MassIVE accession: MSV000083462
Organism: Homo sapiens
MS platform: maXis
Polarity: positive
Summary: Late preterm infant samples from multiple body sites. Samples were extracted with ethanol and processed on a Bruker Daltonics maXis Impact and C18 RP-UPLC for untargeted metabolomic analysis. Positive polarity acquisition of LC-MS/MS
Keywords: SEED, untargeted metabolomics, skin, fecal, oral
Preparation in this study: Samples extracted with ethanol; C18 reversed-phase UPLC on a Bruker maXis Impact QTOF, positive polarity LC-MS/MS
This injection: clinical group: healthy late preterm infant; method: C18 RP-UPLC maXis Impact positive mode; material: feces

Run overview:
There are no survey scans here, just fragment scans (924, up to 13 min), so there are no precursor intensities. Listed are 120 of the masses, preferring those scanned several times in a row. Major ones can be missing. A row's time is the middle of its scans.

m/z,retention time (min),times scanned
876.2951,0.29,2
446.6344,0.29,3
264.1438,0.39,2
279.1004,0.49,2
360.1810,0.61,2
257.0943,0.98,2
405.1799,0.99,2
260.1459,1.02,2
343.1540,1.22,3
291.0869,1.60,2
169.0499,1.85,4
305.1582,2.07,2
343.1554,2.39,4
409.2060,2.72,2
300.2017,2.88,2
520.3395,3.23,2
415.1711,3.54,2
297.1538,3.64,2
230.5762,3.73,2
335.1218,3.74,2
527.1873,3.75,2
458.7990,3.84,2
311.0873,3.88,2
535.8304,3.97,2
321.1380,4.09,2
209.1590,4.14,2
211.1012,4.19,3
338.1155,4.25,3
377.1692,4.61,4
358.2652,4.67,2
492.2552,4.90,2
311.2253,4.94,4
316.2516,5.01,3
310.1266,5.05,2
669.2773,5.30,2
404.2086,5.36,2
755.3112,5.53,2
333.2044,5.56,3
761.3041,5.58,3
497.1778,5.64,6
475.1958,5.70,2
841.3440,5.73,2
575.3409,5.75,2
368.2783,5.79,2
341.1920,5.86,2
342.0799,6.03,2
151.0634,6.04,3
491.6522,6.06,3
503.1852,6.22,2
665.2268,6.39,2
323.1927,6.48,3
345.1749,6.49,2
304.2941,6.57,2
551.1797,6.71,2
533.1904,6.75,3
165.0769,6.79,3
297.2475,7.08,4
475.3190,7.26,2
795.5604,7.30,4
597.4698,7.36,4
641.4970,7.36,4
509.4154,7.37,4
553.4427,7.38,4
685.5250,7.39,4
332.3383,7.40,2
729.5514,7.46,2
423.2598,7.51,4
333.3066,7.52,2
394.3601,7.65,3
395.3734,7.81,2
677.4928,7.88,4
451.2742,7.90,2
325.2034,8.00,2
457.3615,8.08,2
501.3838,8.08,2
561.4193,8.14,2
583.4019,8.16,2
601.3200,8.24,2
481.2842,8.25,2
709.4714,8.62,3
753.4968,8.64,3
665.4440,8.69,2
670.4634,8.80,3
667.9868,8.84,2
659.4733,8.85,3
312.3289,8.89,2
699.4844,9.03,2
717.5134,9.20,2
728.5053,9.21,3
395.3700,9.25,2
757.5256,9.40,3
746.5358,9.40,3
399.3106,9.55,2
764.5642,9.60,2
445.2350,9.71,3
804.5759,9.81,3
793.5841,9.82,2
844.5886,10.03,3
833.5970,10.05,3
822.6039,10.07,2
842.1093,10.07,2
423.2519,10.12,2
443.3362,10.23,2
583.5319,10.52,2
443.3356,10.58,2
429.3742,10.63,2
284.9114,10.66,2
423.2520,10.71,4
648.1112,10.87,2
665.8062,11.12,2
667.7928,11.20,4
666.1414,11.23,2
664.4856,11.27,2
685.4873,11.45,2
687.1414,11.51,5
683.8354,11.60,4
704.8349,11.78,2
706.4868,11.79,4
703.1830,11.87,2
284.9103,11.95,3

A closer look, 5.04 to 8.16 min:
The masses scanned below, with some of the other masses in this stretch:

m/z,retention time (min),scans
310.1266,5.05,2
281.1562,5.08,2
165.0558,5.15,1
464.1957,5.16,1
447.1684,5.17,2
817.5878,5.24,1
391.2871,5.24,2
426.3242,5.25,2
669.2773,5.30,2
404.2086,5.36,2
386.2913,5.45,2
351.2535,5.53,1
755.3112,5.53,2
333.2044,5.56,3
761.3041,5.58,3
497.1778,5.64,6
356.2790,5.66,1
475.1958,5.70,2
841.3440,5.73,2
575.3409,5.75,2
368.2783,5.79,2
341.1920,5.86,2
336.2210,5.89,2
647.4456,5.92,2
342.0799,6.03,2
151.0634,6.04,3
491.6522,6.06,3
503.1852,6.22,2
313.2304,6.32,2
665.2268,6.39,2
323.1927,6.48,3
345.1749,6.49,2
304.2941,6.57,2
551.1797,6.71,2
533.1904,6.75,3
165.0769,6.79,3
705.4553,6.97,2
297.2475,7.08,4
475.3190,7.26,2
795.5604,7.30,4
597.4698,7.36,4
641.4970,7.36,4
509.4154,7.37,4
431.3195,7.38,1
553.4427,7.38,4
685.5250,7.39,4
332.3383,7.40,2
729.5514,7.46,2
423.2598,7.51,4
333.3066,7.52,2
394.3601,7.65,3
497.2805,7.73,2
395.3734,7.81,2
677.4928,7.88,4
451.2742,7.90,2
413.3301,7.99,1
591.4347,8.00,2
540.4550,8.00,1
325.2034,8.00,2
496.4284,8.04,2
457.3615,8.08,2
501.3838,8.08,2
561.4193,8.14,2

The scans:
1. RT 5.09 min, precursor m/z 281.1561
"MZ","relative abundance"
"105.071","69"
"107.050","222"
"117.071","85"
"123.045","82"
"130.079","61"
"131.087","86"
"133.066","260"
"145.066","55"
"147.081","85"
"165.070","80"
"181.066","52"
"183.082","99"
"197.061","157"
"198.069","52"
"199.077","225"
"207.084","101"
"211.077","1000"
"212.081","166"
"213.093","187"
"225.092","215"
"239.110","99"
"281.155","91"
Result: Likely formula C19H20O2 ([M+H]+, ion C19H21O2+).
Fragment ions: 105.071 C8H9+ loss of C11H12O2; 107.050 C7H7O+ loss of C12H14O; 117.071 C9H9+ loss of C10H12O2; 123.045 C7H7O2+ loss of C12H14; 131.087 C10H11+ loss of C9H10O2; 133.066 C9H9O+ loss of C10H12O; 145.066 C10H9O+ loss of C9H12O; 147.081 C10H11O+ loss of C9H10O; 165.070 C13H9+ loss of C6H12O2; 181.066 C13H9O+ loss of C6H12O; 183.082 C13H11O+ loss of C6H10O; 197.061 C13H9O2+ loss of C6H12; 199.077 C13H11O2+ loss of C6H10; 211.077 C14H11O2+ loss of C5H10; 213.093 C14H13O2+ loss of C5H8; 225.092 C15H13O2+ loss of C4H8; 239.110 C16H15O2+ loss of C3H6; 281.155 C19H21O2+ (precursor)
Ranked candidates for C19H20O2 [M+H]+: Oc1ccc2cc1Oc1ccc(cc1)CCCC=CCC2 0.47; something else 0.53

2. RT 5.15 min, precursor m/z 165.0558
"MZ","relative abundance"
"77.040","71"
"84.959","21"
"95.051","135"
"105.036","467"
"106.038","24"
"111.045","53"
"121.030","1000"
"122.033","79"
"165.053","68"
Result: Composition C9H9O3+; not identified further.
Fragment ions: 77.040 C6H5+ loss of C3H4O3; 95.051 C6H7O+ loss of C3H2O2; 105.036 C7H5O+ loss of C2H4O2; 111.045 C6H7O2+ loss of C3H2O; 121.030 C7H5O2+ loss of C2H4O; 165.053 C9H9O3+ (precursor)

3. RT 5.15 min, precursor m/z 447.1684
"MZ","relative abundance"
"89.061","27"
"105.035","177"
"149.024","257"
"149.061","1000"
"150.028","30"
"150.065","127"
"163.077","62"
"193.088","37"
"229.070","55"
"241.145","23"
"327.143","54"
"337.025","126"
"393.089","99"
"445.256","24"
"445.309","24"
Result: Composition C23H27O9+; not identified further. Another ion of the same compound would help confirm this.
Fragment ions: 105.035 C7H5O+; 149.024 C8H5O3+; 149.061 C9H9O2+; 163.077 C10H11O2+; 229.070 C10H13O6+; 327.143 C16H23O7+ loss of C7H4O2

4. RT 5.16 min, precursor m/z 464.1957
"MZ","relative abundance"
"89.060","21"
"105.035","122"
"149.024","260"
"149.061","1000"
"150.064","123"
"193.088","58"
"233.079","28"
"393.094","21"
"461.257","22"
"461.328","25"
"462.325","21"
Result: Likely formula C23H26O9 ([M+NH4]+, ion C23H30NO9+). Likely class: Benzene and substituted derivatives.
Fragment ions: 105.035 C7H5O+; 149.024 C8H5O3+; 149.061 C9H9O2+; 193.088 C11H13O3+
Ranked candidates for C23H26O9 [M+NH4]+: O=C(OCCOCCOC(=O)c1ccccc1C(=O)OCCOCCO)c1ccccc1 (in silico) 0.23; something else 0.77

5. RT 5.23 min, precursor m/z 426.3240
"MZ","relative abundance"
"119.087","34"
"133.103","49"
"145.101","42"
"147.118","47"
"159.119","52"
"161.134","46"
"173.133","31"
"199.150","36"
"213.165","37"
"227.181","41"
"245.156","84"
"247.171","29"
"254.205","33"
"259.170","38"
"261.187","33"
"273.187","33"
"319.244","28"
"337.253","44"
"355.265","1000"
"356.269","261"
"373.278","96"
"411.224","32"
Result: Formula C24H40O5, ion [M+NH4]+. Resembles cholic acid (CC(CCC(=O)O)C1CCC2C3C(O)CC4CC(O)CCC4(C)C3CC(O)C12C) but not peak for peak; possibly an isomer.
Fragment ions: 119.087 C9H11+; 133.103 C10H13+; 145.101 C11H13+; 147.118 C11H15+; 159.119 C12H15+; 161.134 C12H17+; 173.133 C13H17+; 199.150 C15H19+; 213.165 C16H21+; 227.181 C17H23+; 337.253 C24H33O+; 355.265 C24H35O2+; 373.278 C24H37O3+ loss of 2 H2O + NH3

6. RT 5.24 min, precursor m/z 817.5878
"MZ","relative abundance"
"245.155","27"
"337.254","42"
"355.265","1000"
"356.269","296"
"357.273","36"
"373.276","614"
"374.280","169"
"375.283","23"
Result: Elutes with scan 5, and together they fit one molecule, C24H40O5, as [M+NH4]+ there and [2M+H]+ here. That would make the ion C48H81O10+.
Fragment ions: 337.254 C24H33O+; 355.265 C24H35O2+; 373.276 C24H37O3+

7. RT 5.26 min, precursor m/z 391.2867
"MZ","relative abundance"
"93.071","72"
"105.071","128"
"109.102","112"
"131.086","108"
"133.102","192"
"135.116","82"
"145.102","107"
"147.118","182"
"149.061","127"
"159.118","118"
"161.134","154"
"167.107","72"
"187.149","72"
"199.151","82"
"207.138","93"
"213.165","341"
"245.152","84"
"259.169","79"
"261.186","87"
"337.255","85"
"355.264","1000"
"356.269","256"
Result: Elutes with scan 5, and the two masses fit one molecule, C24H40O5, as [M+NH4]+ there and [M+H-H2O]+ here. Level 2: cholic acid | C24H40O5 | [M+H-H2O]+ | CC(CCC(=O)O)C1CCC2C3C(O)CC4CC(O)CCC4(C)C3CC(O)C12C Could also be 1,3,12-Trihydroxycholan-24-oic acid (CC(CCC(=O)O)C1CCC2C3CCC4CC(O)CC(O)C4(C)C3CC(O)C12C).
Fragment ions: 105.071 C8H9+; 109.102 C8H13+; 131.086 C10H11+; 133.102 C10H13+; 135.116 C10H15+; 145.102 C11H13+; 147.118 C11H15+; 159.118 C12H15+; 161.134 C12H17+; 187.149 C14H19+; 199.151 C15H19+ loss of C9H20O4; 207.138 C13H19O2+ loss of C11H20O2; 213.165 C16H21+ loss of C8H18O4; 245.152 C16H21O2+ loss of C8H18O2; 259.169 C17H23O2+ loss of C7H16O2; 261.186 C17H25O2+ loss of C7H14O2; 337.255 C24H33O+ loss of 3 H2O; 355.264 C24H35O2+ loss of 2 H2O

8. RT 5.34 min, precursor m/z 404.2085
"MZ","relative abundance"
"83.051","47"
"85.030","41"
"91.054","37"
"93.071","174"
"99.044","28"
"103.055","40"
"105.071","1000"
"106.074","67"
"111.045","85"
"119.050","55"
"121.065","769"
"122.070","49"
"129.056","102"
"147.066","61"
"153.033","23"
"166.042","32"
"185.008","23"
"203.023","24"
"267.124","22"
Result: Likely formula C22H26O6 ([M+NH4]+, ion C22H30NO6+).
Fragment ions: 83.051 C5H7O+; 85.030 C4H5O2+; 93.071 C7H9+; 103.055 C8H7+; 105.071 C8H9+; 111.045 C6H7O2+; 119.050 C8H7O+; 121.065 C8H9O+; 129.056 C6H9O3+; 147.066 C6H11O4+
Ranked candidates for C22H26O6 [M+NH4]+: Cc1ccc(C2OC3COC(c4ccc(C)cc4)OC3C(C(O)CO)O2)cc1 0.47; Cc1ccc(C2OCC(C(O)C(O)C3COC(c4ccc(C)cc4)O3)O2)cc1 0.09; Cc1ccccc1C1OC2COC(c3ccccc3C)OC2C(C(O)CO)O1 0.04; Cc1ccc(C2OCC(C3OC(c4ccc(C)cc4)OC3C(O)CO)O2)cc1 0.03; something else 0.37

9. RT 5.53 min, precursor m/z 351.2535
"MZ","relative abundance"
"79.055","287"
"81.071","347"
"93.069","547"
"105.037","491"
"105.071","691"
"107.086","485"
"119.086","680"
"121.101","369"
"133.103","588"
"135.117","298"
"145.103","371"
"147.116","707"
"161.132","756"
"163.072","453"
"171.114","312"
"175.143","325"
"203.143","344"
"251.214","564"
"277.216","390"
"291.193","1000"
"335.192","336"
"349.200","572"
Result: Composition C21H35O4+; not identified further.
Fragment ions: 79.055 C6H7+; 81.071 C6H9+; 93.069 C7H9+; 105.071 C8H9+; 107.086 C8H11+; 119.086 C9H11+; 121.101 C9H13+; 133.103 C10H13+; 135.117 C10H15+; 145.103 C11H13+; 147.116 C11H15+; 161.132 C12H17+ loss of C9H18O4; 203.143 C14H19O+ loss of C7H16O3; 277.216 C18H29O2+ loss of C3H6O2; 291.193 C18H27O3+ loss of C3H8O

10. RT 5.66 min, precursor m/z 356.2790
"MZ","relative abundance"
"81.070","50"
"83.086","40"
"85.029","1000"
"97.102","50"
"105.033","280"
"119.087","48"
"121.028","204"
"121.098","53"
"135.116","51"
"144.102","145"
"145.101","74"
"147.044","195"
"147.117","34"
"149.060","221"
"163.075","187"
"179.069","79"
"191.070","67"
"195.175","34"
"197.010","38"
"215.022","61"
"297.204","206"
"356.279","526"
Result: acylcarnitine; CAR 13:1; C20H37NO4; [M+H]+.
Fragment ions: 81.070 C6H9+; 83.086 C6H11+; 85.029 C4H5O2+; 97.102 C7H13+; 105.033 C7H5O+; 119.087 C9H11+; 121.028 C7H5O2+; 135.116 C10H15+; 144.102 C7H14NO2+; 145.101 C11H13+; 147.044 C9H7O2+; 149.060 C9H9O2+; 163.075 C10H11O2+; 179.069 C10H11O3+; 297.204 C17H29O4+ loss of C3H9N; 356.279 C20H38NO4+ (precursor)

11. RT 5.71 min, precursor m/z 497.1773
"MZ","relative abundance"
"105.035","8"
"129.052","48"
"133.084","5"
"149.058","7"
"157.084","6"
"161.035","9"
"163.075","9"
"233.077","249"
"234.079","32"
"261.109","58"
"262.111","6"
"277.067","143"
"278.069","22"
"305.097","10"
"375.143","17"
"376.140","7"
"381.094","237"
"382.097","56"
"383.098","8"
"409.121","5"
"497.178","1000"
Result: Likely formula C25H30O9 ([M+Na]+, ion C25H30NaO9+). Likely class: Benzene and substituted derivatives.
Fragment ions: 129.052 C4H10NaO3+; 233.077 C11H14NaO4+; 261.109 C13H18NaO4+; 277.067 C12H14NaO6+; 381.094 C19H18NaO7+ loss of C6H12O2; 497.178 C25H30NaO9+ (precursor)

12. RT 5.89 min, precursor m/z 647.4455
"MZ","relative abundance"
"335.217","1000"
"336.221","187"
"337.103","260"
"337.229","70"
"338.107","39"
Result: Composition C36H64NaO8+; not identified further.
Fragment ions: 335.217 C18H32NaO4+

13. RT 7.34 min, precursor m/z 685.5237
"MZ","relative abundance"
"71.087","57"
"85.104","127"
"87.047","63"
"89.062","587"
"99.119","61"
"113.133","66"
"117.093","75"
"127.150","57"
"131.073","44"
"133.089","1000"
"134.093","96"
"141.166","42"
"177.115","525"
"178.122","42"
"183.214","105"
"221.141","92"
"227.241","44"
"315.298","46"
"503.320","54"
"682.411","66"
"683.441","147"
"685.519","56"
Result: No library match. No formula scored well. Low-mass fragments fit 127.150 C9H19+, 117.093 C6H13O2+, 113.133 C8H17+, 99.119 C7H15+, 71.087 C5H11+.

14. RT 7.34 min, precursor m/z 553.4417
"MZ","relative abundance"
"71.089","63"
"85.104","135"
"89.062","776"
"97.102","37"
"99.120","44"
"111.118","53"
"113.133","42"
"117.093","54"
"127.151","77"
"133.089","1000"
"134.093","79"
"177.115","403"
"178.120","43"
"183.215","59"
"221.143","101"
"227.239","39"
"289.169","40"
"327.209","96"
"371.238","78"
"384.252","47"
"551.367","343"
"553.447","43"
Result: Composition C28H61N2O8+; not identified further. Another ion of the same compound would help confirm this.
Fragment ions: 111.118 C8H15+; 113.133 C8H17+; 371.238 C15H35N2O8+ loss of C13H26; 553.447 C28H61N2O8+ (precursor)

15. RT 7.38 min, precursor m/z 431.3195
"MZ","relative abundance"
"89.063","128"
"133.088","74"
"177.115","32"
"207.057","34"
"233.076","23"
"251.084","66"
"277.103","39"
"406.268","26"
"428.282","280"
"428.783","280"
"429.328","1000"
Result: Ion formula probably C25H44NaO4+. Another ion of the same compound would help confirm this. Much of the strong signal is not assigned to this ion.

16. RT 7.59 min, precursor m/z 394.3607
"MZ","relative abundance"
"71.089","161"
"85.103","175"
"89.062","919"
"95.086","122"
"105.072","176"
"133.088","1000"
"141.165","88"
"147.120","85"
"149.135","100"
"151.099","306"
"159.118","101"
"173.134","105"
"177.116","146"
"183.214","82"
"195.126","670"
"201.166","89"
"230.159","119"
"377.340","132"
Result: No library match. No formula scored well. Low-mass fragments fit 141.165 C10H21+, 95.086 C7H11+, 85.103 C6H13+.

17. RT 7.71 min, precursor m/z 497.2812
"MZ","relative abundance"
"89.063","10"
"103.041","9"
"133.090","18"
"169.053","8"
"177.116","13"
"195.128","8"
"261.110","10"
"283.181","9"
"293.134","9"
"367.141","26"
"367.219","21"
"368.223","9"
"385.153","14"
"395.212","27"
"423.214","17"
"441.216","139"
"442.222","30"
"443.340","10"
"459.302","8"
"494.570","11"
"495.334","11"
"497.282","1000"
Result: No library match. No formula scored well. Mass differences fit C4H8 to 441.216.

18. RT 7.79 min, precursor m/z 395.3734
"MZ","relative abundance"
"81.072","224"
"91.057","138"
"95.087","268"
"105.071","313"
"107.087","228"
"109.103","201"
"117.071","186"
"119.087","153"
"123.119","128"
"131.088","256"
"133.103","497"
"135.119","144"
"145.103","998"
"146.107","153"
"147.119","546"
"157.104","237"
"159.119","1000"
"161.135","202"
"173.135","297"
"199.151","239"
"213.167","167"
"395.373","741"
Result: Ion formula probably C29H47+. Likely class: Steroids and steroid derivatives. This scan alone may not settle the call.
Fragment ions: 95.087 C7H11+; 105.071 C8H9+; 107.087 C8H11+; 109.103 C8H13+; 117.071 C9H9+; 119.087 C9H11+; 123.119 C9H15+; 131.088 C10H11+; 133.103 C10H13+; 145.103 C11H13+; 161.135 C12H17+; 173.135 C13H17+

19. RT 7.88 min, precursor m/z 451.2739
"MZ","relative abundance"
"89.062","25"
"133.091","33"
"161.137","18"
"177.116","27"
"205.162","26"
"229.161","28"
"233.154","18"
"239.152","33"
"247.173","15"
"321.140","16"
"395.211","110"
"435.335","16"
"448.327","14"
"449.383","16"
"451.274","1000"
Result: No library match. No formula scored well. Mass differences fit C4H8 to 395.211. Low-mass fragments fit 89.062 C4H9O2+. Possible markers: 89.062 (polyethylene glycol unit).

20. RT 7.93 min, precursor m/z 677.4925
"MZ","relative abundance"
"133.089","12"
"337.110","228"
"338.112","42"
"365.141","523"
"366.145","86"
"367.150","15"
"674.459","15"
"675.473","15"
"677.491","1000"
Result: Ion formula probably C34H70NaO11+. Another ion of the same compound would help confirm this.

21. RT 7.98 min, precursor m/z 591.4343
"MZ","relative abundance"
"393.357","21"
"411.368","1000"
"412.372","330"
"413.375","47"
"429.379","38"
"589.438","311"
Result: Ion formula probably C35H59O7+. This scan alone may not settle the call.

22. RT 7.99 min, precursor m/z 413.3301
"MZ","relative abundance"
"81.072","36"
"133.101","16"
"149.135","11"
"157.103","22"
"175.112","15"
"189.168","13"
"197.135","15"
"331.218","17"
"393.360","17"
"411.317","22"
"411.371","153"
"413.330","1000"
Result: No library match. No formula scored well. Low-mass fragments fit 149.135 C11H17+, 81.072 C6H9+.

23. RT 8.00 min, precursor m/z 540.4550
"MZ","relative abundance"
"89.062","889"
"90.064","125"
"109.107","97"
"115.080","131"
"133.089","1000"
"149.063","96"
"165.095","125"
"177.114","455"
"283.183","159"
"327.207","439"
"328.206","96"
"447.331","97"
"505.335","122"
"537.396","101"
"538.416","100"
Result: Ion formula probably C28H62NO8+. This scan alone may not settle the call. Much of the strong signal is not assigned to this ion.

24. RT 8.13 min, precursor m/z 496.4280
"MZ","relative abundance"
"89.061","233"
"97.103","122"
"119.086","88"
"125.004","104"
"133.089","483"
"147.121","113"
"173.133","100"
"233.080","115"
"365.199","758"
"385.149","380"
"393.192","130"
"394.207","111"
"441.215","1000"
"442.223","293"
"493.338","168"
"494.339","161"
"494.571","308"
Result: Ion formula probably C26H58NO7+. This scan alone may not settle the call. Much of the strong signal is not assigned to this ion.

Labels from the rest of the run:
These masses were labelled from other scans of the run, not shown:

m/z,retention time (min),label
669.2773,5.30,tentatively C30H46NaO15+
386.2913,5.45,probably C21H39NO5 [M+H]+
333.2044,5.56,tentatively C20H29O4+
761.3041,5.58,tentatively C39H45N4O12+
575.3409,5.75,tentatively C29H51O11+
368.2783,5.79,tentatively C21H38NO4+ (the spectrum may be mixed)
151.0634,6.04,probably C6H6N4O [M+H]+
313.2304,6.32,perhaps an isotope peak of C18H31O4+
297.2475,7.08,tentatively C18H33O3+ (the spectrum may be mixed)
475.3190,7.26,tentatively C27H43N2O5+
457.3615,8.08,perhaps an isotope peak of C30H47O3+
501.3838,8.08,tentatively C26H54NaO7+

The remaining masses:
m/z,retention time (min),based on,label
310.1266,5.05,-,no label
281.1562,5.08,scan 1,probably C19H20O2 [M+H]+
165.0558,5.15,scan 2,C9H9O3+
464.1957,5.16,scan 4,probably C23H26O9 [M+NH4]+
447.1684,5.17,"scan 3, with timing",probably [M+H]+ of the molecule that gives 464.1957 (C23H26O9)
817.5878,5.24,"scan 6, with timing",probably [2M+H]+ of the molecule that gives 391.2871 (putatively cholic acid or an isomer)
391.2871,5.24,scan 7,"putatively cholic acid or an isomer, C24H40O5 [M+H-H2O]+"
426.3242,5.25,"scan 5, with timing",probably [M+NH4]+ of the molecule that gives 391.2871 (putatively cholic acid or an isomer)
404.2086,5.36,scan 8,probably C22H26O6 [M+NH4]+
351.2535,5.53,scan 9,C21H35O4+
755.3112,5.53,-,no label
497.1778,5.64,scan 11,probably C25H30O9 [M+Na]+
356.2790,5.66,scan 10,"CAR 13:1, C20H37NO4 [M+H]+"
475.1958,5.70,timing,probably [M+H]+ of the molecule that gives 497.1778 (C25H30O9)
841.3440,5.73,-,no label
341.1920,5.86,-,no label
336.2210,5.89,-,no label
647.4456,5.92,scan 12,C36H64NaO8+
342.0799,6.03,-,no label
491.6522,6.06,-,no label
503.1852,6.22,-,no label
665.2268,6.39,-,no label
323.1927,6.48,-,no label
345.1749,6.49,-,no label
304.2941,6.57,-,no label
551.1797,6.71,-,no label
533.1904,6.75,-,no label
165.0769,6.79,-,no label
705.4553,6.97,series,"probably a PEG-type polymer or detergent, in a series 44.026 Da apart in neutral mass"
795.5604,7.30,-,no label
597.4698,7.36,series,"probably a PEG-type polymer or detergent, in a series 44.026 Da apart in neutral mass"
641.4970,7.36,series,"probably a PEG-type polymer or detergent, in a series 44.026 Da apart in neutral mass"
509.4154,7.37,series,"probably a PEG-type polymer or detergent, in a series 44.026 Da apart in neutral mass"
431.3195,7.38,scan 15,tentatively C25H44NaO4+ (the spectrum may be mixed)
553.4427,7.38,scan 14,probably C28H61N2O8+
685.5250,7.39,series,"probably a PEG-type polymer or detergent, in a series 44.026 Da apart in neutral mass"
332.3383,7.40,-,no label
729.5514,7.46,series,"probably a PEG-type polymer or detergent, in a series 44.026 Da apart in neutral mass"
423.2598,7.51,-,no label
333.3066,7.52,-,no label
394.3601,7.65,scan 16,no label
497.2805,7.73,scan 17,no label
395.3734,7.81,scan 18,tentatively C29H47+
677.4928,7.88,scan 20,tentatively C34H70NaO11+
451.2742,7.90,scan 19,no label
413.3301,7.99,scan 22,no label
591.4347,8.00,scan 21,tentatively C35H59O7+
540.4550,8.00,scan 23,tentatively C28H62NO8+ (the spectrum may be mixed)
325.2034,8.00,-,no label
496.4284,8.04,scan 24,tentatively C26H58NO7+ (the spectrum may be mixed)
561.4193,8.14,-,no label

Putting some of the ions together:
- At 5.16 min, 2 masses probably come from one molecule, C23H26O9: 464.1957 [M+NH4]+ and 447.1684 [M+H]+.
- At 5.24 min, 3 masses probably come from one molecule, putatively cholic acid or an isomer (C24H40O5): 391.2871 [M+H-H2O]+, 426.3242 [M+NH4]+ and 817.5878 [2M+H]+.
- At 5.64 min, 2 masses probably come from one molecule, C25H30O9: 497.1778 [M+Na]+ and 475.1958 [M+H]+.